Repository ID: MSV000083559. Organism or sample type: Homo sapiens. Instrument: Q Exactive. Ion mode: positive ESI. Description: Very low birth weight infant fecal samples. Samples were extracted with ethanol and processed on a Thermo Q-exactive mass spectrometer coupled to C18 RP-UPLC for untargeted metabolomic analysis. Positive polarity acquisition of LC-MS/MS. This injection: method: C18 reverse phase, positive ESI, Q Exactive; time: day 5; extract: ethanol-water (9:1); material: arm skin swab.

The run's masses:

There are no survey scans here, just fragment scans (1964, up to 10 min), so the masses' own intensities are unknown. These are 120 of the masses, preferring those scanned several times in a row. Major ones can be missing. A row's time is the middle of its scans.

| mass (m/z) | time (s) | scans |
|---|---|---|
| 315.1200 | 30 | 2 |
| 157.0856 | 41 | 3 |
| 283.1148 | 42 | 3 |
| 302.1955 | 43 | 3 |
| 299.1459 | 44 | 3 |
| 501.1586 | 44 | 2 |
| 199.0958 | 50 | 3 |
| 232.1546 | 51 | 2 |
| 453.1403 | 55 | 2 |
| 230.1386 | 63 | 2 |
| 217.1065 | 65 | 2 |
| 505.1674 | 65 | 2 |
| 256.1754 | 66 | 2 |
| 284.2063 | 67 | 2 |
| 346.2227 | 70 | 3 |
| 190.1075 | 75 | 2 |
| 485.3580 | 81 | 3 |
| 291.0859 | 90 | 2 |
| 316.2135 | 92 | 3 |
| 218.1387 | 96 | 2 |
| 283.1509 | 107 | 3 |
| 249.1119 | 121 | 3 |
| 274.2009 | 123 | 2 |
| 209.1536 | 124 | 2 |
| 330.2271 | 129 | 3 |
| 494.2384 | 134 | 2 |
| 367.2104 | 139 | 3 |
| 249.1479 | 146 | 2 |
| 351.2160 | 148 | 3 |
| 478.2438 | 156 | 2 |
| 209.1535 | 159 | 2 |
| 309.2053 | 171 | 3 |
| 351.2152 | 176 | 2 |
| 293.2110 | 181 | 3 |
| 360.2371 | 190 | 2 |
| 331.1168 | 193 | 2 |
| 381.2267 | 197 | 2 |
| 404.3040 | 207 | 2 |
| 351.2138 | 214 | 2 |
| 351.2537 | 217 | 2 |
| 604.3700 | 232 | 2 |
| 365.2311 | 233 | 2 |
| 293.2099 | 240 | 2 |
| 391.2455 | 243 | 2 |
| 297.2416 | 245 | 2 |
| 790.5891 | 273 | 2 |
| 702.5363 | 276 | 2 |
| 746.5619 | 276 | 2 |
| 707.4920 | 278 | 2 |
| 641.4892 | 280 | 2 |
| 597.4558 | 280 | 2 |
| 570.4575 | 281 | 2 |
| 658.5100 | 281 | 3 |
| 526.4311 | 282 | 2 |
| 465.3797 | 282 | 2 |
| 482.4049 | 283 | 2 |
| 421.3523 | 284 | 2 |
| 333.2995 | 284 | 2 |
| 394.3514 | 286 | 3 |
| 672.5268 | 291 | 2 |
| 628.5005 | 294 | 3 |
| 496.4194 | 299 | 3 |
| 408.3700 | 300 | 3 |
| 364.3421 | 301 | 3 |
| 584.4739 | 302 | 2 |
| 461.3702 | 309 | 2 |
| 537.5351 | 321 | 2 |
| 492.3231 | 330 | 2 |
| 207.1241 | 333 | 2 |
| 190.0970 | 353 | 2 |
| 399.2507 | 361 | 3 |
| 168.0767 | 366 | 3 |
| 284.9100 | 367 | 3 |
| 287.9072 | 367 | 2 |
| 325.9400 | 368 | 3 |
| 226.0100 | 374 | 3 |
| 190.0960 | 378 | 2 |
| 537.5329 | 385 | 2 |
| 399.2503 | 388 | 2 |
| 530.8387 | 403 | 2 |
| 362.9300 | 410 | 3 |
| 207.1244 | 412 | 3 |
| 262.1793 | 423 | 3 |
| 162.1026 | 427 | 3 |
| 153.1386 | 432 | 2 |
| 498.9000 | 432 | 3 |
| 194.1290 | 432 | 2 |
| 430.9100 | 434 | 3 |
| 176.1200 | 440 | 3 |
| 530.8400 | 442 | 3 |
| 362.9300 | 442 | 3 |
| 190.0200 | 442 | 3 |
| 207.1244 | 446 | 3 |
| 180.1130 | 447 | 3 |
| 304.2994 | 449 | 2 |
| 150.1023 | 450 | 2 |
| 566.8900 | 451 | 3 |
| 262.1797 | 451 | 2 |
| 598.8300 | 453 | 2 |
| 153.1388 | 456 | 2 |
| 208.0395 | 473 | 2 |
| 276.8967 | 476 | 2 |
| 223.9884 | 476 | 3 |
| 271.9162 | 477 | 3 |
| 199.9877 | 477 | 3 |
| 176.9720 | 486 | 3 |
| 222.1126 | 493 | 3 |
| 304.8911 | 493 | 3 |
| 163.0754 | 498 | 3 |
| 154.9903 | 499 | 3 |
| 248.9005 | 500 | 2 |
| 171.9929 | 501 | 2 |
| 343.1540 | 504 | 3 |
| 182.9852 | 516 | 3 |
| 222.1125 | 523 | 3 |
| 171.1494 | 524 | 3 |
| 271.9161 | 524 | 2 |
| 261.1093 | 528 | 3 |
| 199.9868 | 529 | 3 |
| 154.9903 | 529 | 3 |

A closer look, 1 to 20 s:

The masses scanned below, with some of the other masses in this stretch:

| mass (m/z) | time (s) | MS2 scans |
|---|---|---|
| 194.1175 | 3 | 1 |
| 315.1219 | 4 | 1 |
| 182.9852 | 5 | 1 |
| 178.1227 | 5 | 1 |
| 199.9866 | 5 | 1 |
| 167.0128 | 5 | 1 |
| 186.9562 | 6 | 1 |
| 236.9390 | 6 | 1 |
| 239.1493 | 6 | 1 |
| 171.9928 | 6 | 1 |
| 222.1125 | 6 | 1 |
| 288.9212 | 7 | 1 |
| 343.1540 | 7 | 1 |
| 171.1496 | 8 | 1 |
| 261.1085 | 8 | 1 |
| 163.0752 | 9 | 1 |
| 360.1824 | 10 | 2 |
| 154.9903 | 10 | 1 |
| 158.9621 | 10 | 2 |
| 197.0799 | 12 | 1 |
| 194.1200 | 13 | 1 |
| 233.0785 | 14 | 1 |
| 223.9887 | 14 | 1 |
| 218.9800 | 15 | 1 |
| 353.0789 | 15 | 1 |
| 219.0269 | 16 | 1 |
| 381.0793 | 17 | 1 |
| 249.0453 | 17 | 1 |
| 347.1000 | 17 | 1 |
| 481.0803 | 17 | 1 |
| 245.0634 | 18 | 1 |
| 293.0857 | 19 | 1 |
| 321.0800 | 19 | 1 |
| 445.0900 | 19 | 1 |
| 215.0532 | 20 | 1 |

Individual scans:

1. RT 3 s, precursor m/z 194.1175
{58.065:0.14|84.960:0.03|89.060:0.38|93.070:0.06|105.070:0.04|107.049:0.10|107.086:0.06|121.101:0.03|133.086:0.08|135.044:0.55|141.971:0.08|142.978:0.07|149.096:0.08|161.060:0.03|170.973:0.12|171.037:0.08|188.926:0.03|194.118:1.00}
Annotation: Ion C11H16NO2+, likely [M+H]+ of C11H15NO2; structure open. (p = 0.83).
Assigned peaks: 58.065 C3H8N+; 93.070 C7H9+; 105.070 C8H9+ (C3H7NO2 lost); 107.049 C7H7O+ (C4H9NO lost); 107.086 C8H11+ (C3H5NO2 lost); 121.101 C9H13+ (C2H3NO2 lost); 135.044 C8H7O2+ (C3H9N lost); 149.096 C10H13O+ (CH3NO lost); 194.118 C11H16NO2+ (precursor)
Structure candidates for C11H15NO2 [M+H]+, most likely first: 4-[2-(methylamino)propyl]benzoic acid, CNC(C)Cc1ccc(C(=O)O)cc1 (10%); something else (90%)

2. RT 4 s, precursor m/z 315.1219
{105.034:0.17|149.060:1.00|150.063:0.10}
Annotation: [M+H]+ of C18H18O5, probably Diethylene glycol dibenzoate, O=C(OCCOCCOC(=O)c1ccccc1)c1ccccc1. (p = 0.84).
Assigned peaks: 105.034 C7H5O+ benzoyl; 149.060 C9H9O2+
Structure candidates for C18H18O5 [M+H]+, most likely first: Diethylene glycol dibenzoate, O=C(OCCOCCOC(=O)c1ccccc1)c1ccccc1 (84%); something else (16%)

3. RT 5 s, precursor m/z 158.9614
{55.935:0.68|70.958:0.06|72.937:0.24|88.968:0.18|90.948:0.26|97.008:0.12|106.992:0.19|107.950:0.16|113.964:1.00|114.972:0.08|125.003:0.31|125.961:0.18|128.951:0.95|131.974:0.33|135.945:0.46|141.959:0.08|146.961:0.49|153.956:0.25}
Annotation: Likely salt cluster ion. (p = 0.80)

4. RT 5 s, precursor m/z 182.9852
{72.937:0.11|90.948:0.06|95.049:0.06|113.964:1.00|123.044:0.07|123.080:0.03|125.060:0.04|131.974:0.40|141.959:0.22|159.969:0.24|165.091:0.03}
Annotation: Likely inorganic or metal-containing ion. (p = 0.80)

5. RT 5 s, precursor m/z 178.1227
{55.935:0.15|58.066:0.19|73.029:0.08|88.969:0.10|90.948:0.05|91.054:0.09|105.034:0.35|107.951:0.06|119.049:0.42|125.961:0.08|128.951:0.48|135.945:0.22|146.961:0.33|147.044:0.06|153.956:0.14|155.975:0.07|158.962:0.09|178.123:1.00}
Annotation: Ion C11H16NO+, likely [M]+ of C11H16NO; structure open.

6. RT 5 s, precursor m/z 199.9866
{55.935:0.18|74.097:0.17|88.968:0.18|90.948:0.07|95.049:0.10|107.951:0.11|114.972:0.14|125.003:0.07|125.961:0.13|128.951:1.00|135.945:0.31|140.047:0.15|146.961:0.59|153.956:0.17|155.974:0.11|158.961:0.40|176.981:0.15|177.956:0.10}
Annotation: Likely inorganic or metal-containing ion. (p = 0.80)

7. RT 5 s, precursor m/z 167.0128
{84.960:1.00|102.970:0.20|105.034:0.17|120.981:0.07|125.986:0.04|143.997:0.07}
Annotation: Likely inorganic or metal-containing ion. (p = 0.80)

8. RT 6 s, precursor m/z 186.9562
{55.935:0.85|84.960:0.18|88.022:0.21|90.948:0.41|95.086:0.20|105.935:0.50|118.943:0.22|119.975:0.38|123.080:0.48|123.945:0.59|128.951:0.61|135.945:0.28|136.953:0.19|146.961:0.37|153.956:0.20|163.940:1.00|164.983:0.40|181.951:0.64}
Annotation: Likely inorganic or metal-containing ion. (p = 0.80)

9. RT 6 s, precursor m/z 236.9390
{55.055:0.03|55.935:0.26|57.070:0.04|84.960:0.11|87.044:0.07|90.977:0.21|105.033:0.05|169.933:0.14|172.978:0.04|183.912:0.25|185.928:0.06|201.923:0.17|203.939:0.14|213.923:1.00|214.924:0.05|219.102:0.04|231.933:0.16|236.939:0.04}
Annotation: Likely inorganic or metal-containing ion. (p = 0.80)

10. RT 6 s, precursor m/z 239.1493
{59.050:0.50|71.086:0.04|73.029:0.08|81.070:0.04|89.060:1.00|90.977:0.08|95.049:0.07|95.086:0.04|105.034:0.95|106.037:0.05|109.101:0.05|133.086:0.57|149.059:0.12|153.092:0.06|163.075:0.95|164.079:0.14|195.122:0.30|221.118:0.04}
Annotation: [M+H]+ of C10H22O6; a weak lead is pentaethylene glycol, OCCOCCOCCOCCOCCO or something close to it. (p = 0.63).
Assigned peaks: 59.050 C3H7O+; 73.029 C3H5O2+; 81.070 C6H9+; 89.060 C4H9O2+; 95.049 C6H7O+; 105.034 C7H5O+; 109.101 C8H13+; 133.086 C6H13O3+; 153.092 C9H13O2+; 195.122 C8H19O5+ (C2H4O lost)
Structure candidates for C10H22O6 [M+H]+, most likely first: pentaethylene glycol, OCCOCCOCCOCCOCCO (27%); something else (73%)

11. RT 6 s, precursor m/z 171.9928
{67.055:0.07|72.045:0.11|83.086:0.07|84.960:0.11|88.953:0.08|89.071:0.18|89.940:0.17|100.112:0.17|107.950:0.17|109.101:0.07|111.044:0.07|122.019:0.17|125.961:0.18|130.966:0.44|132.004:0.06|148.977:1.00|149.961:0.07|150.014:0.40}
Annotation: Reads as iron adduct ion (FeC4H8N2O2+). This scan alone may not settle the call. (p = 0.92)

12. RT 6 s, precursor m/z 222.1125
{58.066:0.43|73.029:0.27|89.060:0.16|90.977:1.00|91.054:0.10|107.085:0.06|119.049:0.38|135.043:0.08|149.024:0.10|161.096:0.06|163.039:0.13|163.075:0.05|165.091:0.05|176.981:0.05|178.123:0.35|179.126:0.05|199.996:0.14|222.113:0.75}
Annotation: Best ion formula, uncertain: C12H16NO3+. (p = 0.61).
Assigned peaks: 58.066 C3H8N+; 73.029 C3H5O2+; 91.054 C7H7+; 107.085 C8H11+; 119.049 C8H7O+; 135.043 C8H7O2+ (C4H9NO lost); 149.024 C8H5O3+ (C4H11N lost); 161.096 C11H13O+ (CH3NO2 lost); 163.039 C9H7O3+ (C3H9N lost); 163.075 C10H11O2+ (C2H5NO lost); 165.091 C10H13O2+ (C2H3NO lost); 178.123 C11H16NO+ (CO2 lost); 222.113 C12H16NO3+ (precursor)

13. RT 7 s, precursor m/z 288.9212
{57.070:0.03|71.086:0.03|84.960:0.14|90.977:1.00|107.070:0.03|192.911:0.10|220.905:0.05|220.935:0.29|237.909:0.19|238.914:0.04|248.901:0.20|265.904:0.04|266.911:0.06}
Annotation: Likely inorganic or metal-containing ion. (p = 0.80)

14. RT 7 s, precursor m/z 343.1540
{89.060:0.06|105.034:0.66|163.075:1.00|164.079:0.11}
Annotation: [M+H]+ of C20H22O5; best candidate, uncertain: Di(propylene glycol) dibenzoate, CC(COCC(C)OC(=O)c1ccccc1)OC(=O)c1ccccc1. (p = 0.61).
Assigned peaks: 105.034 C7H5O+; 163.075 C10H11O2+
Structure candidates for C20H22O5 [M+H]+, most likely first: Di(propylene glycol) dibenzoate, CC(COCC(C)OC(=O)c1ccccc1)OC(=O)c1ccccc1 (61%); 2-(2-benzoyloxypropoxy)propyl benzoate, CC(COC(=O)c1ccccc1)OCC(C)OC(=O)c1ccccc1 (11%); 3-(3-benzoyloxypropoxy)propyl benzoate, O=C(OCCCOCCCOC(=O)c1ccccc1)c1ccccc1 (10%); 2-(1-benzoyloxypropan-2-yloxy)propyl benzoate, CC(COC(=O)c1ccccc1)OC(C)COC(=O)c1ccccc1 (9%); something else (9%)

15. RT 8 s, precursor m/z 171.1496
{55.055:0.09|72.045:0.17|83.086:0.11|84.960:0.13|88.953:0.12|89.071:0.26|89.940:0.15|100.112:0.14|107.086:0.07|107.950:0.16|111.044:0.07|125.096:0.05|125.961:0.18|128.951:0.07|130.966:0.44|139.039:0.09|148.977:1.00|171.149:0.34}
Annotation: Best ion formula, uncertain: C9H19N2O+. Some main peaks are unassigned, so the spectrum may be mixed.

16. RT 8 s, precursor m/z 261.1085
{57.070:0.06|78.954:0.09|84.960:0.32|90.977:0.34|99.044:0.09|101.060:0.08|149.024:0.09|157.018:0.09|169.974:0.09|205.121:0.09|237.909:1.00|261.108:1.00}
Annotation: Ion formula C13H18NaO4+; adduct and structure open. This ion alone may not settle the call.

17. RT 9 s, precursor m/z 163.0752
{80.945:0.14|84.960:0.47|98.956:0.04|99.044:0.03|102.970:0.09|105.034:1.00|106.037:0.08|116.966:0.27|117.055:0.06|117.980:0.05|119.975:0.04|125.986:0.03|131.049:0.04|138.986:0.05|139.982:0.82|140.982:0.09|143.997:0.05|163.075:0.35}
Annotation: Ion formula C10H11O2+; adduct and structure open. Possibly formed in the source. Some main peaks are unassigned, so the spectrum may be mixed.

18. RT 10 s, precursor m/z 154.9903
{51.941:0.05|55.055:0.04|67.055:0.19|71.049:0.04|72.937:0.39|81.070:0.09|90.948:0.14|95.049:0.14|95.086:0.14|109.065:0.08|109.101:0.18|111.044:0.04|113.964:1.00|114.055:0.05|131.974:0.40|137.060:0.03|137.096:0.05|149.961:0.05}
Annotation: Reads as iron adduct ion (FeC4H7N2O+). (p = 0.95)

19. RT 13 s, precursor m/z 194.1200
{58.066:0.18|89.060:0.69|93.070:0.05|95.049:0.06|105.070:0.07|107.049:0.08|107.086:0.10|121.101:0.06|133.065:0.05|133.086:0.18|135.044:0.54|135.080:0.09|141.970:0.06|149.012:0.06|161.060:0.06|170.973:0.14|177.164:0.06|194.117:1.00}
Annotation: Ion C11H16NO2+, likely [M+H]+ of C11H15NO2; structure open. (p = 0.86).
Assigned peaks: 58.066 C3H8N+; 93.070 C7H9+; 95.049 C6H7O+ (C5H9NO lost); 105.070 C8H9+ (C3H7NO2 lost); 107.049 C7H7O+ (C4H9NO lost); 107.086 C8H11+ (C3H5NO2 lost); 121.101 C9H13+ (C2H3NO2 lost); 133.065 C9H9O+ (C2H7NO lost); 135.044 C8H7O2+ (C3H9N lost); 135.080 C9H11O+ (C2H5NO lost); 194.117 C11H16NO2+ (precursor)

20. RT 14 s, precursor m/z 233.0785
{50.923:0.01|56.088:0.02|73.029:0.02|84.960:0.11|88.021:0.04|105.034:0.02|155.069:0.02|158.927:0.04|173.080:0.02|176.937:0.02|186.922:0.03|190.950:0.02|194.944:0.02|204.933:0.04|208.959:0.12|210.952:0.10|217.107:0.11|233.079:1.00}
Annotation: Ion formula C11H14NaO4+; adduct and structure open. This ion alone may not settle the call.

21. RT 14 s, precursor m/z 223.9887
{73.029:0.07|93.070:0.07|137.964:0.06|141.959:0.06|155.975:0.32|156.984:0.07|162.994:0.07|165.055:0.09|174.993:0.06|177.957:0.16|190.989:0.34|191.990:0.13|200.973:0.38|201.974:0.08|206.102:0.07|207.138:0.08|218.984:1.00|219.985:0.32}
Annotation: Likely inorganic or metal-containing ion. (p = 0.80)

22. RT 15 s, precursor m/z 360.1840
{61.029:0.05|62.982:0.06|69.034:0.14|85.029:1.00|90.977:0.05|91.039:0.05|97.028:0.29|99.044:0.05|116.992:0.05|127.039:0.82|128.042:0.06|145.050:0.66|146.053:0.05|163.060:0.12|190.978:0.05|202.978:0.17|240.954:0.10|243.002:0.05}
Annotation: Best ion formula, uncertain: C13H30NO10+. This scan alone may not settle the call. (p = 0.78).
Assigned peaks: 61.029 C2H5O2+; 69.034 C4H5O+; 85.029 C4H5O2+; 91.039 C3H7O3+; 97.028 C5H5O2+; 99.044 C5H7O2+; 127.039 C6H7O3+; 145.050 C6H9O4+; 163.060 C6H11O5+

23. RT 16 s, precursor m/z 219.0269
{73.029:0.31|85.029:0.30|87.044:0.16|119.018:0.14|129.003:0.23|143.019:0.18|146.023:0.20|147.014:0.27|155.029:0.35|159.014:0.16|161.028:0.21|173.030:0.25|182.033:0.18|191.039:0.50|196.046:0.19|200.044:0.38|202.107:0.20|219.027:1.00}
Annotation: Best ion formula, uncertain: C6H12KO6+. This scan alone may not settle the call.

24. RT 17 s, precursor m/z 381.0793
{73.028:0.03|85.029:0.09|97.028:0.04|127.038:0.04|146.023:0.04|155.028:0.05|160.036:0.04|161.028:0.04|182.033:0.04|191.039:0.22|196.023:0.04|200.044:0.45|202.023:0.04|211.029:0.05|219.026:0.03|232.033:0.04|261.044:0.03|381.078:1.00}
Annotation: Best ion formula, uncertain: C12H22KO11+. This scan alone may not settle the call. (p = 0.76).
Assigned peaks: 73.028 C3H5O2+; 85.029 C4H5O2+; 97.028 C5H5O2+; 127.038 C6H7O3+; 219.026 C6H12KO6+; 261.044 C6H13O11+; 381.078 C12H22KO11+ (precursor)

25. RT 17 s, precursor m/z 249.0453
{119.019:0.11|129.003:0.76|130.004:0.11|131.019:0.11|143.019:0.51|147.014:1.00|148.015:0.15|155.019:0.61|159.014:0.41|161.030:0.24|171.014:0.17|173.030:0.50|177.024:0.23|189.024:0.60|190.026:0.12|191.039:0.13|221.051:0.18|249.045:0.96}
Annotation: Formula candidates: C6H9N4O7+ 0.13. Neutral losses: CO to 221.051, C2H4O2 to 189.024.

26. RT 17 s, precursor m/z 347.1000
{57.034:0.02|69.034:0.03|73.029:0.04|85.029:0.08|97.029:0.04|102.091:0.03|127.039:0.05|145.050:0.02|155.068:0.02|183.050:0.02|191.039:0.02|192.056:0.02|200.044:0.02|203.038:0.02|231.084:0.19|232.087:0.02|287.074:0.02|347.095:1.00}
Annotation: By mass alone: 85.029 C4H5O2+, 73.029 C3H5O2+, 69.034 C4H5O+, 57.034 C3H5O+.

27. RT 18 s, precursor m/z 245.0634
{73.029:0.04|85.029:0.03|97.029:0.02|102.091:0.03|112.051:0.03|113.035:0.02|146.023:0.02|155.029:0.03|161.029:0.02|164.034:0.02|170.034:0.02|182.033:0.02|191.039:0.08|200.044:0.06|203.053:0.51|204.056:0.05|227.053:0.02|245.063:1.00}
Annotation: Ion C8H14NaO7+, likely [M+Na]+ of C8H14O7; structure open. This scan alone may not settle the call. (p = 0.79).
Assigned peaks: 73.029 C3H5O2+; 85.029 C4H5O2+; 203.053 C6H12NaO6+ (C2H2O lost); 245.063 C8H14NaO7+ (precursor)

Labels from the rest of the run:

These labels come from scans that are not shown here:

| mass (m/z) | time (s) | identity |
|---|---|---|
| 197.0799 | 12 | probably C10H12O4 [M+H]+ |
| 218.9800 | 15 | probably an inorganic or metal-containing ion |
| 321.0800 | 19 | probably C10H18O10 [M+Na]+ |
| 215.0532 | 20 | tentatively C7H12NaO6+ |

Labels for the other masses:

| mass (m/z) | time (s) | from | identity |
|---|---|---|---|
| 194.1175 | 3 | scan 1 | probably C11H15NO2 [M+H]+ |
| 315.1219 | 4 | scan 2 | likely Diethylene glycol dibenzoate, C18H18O5 [M+H]+, usually a lab contaminant |
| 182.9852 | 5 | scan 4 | probably an inorganic or metal-containing ion |
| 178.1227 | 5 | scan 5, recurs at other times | probably C11H16NO [M]+ (perhaps background, or a peak's tail) |
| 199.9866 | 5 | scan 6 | probably an inorganic or metal-containing ion |
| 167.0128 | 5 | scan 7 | probably an inorganic or metal-containing ion |
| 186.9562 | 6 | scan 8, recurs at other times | probably an inorganic or metal-containing ion (perhaps background, or a peak's tail) |
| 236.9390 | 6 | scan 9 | probably an inorganic or metal-containing ion |
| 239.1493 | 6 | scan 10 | tentatively pentaethylene glycol or an isomer, C10H22O6 [M+H]+, usually a lab contaminant |
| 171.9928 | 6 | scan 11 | probably an iron adduct ion |
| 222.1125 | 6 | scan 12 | tentatively C12H16NO3+ |
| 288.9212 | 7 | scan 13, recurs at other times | probably an inorganic or metal-containing ion (perhaps background, or a peak's tail) |
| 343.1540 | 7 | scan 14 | tentatively Di(propylene glycol) dibenzoate, C20H22O5 [M+H]+, usually a lab contaminant |
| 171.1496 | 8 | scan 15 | tentatively C9H19N2O+ (the spectrum may be mixed) |
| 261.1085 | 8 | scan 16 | probably C13H18NaO4+ |
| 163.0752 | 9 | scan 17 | probably C10H11O2+ (the spectrum may be mixed) |
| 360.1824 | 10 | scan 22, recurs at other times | tentatively C13H30NO10+ (perhaps background, or a peak's tail) |
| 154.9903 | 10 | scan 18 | probably an iron adduct ion |
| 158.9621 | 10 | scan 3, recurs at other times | probably a salt cluster ion (perhaps background, or a peak's tail) |
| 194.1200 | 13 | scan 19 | probably C11H15NO2 [M+H]+ |
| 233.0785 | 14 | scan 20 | probably C11H14NaO4+ |
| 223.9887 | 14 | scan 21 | probably an inorganic or metal-containing ion |
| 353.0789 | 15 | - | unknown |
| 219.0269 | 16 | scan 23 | tentatively C6H12KO6+ |
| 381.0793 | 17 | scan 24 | tentatively C12H22KO11+ |
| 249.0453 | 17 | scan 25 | unknown |
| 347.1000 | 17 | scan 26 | unknown |
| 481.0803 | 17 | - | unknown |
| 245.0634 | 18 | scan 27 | probably C8H14O7 [M+Na]+ |
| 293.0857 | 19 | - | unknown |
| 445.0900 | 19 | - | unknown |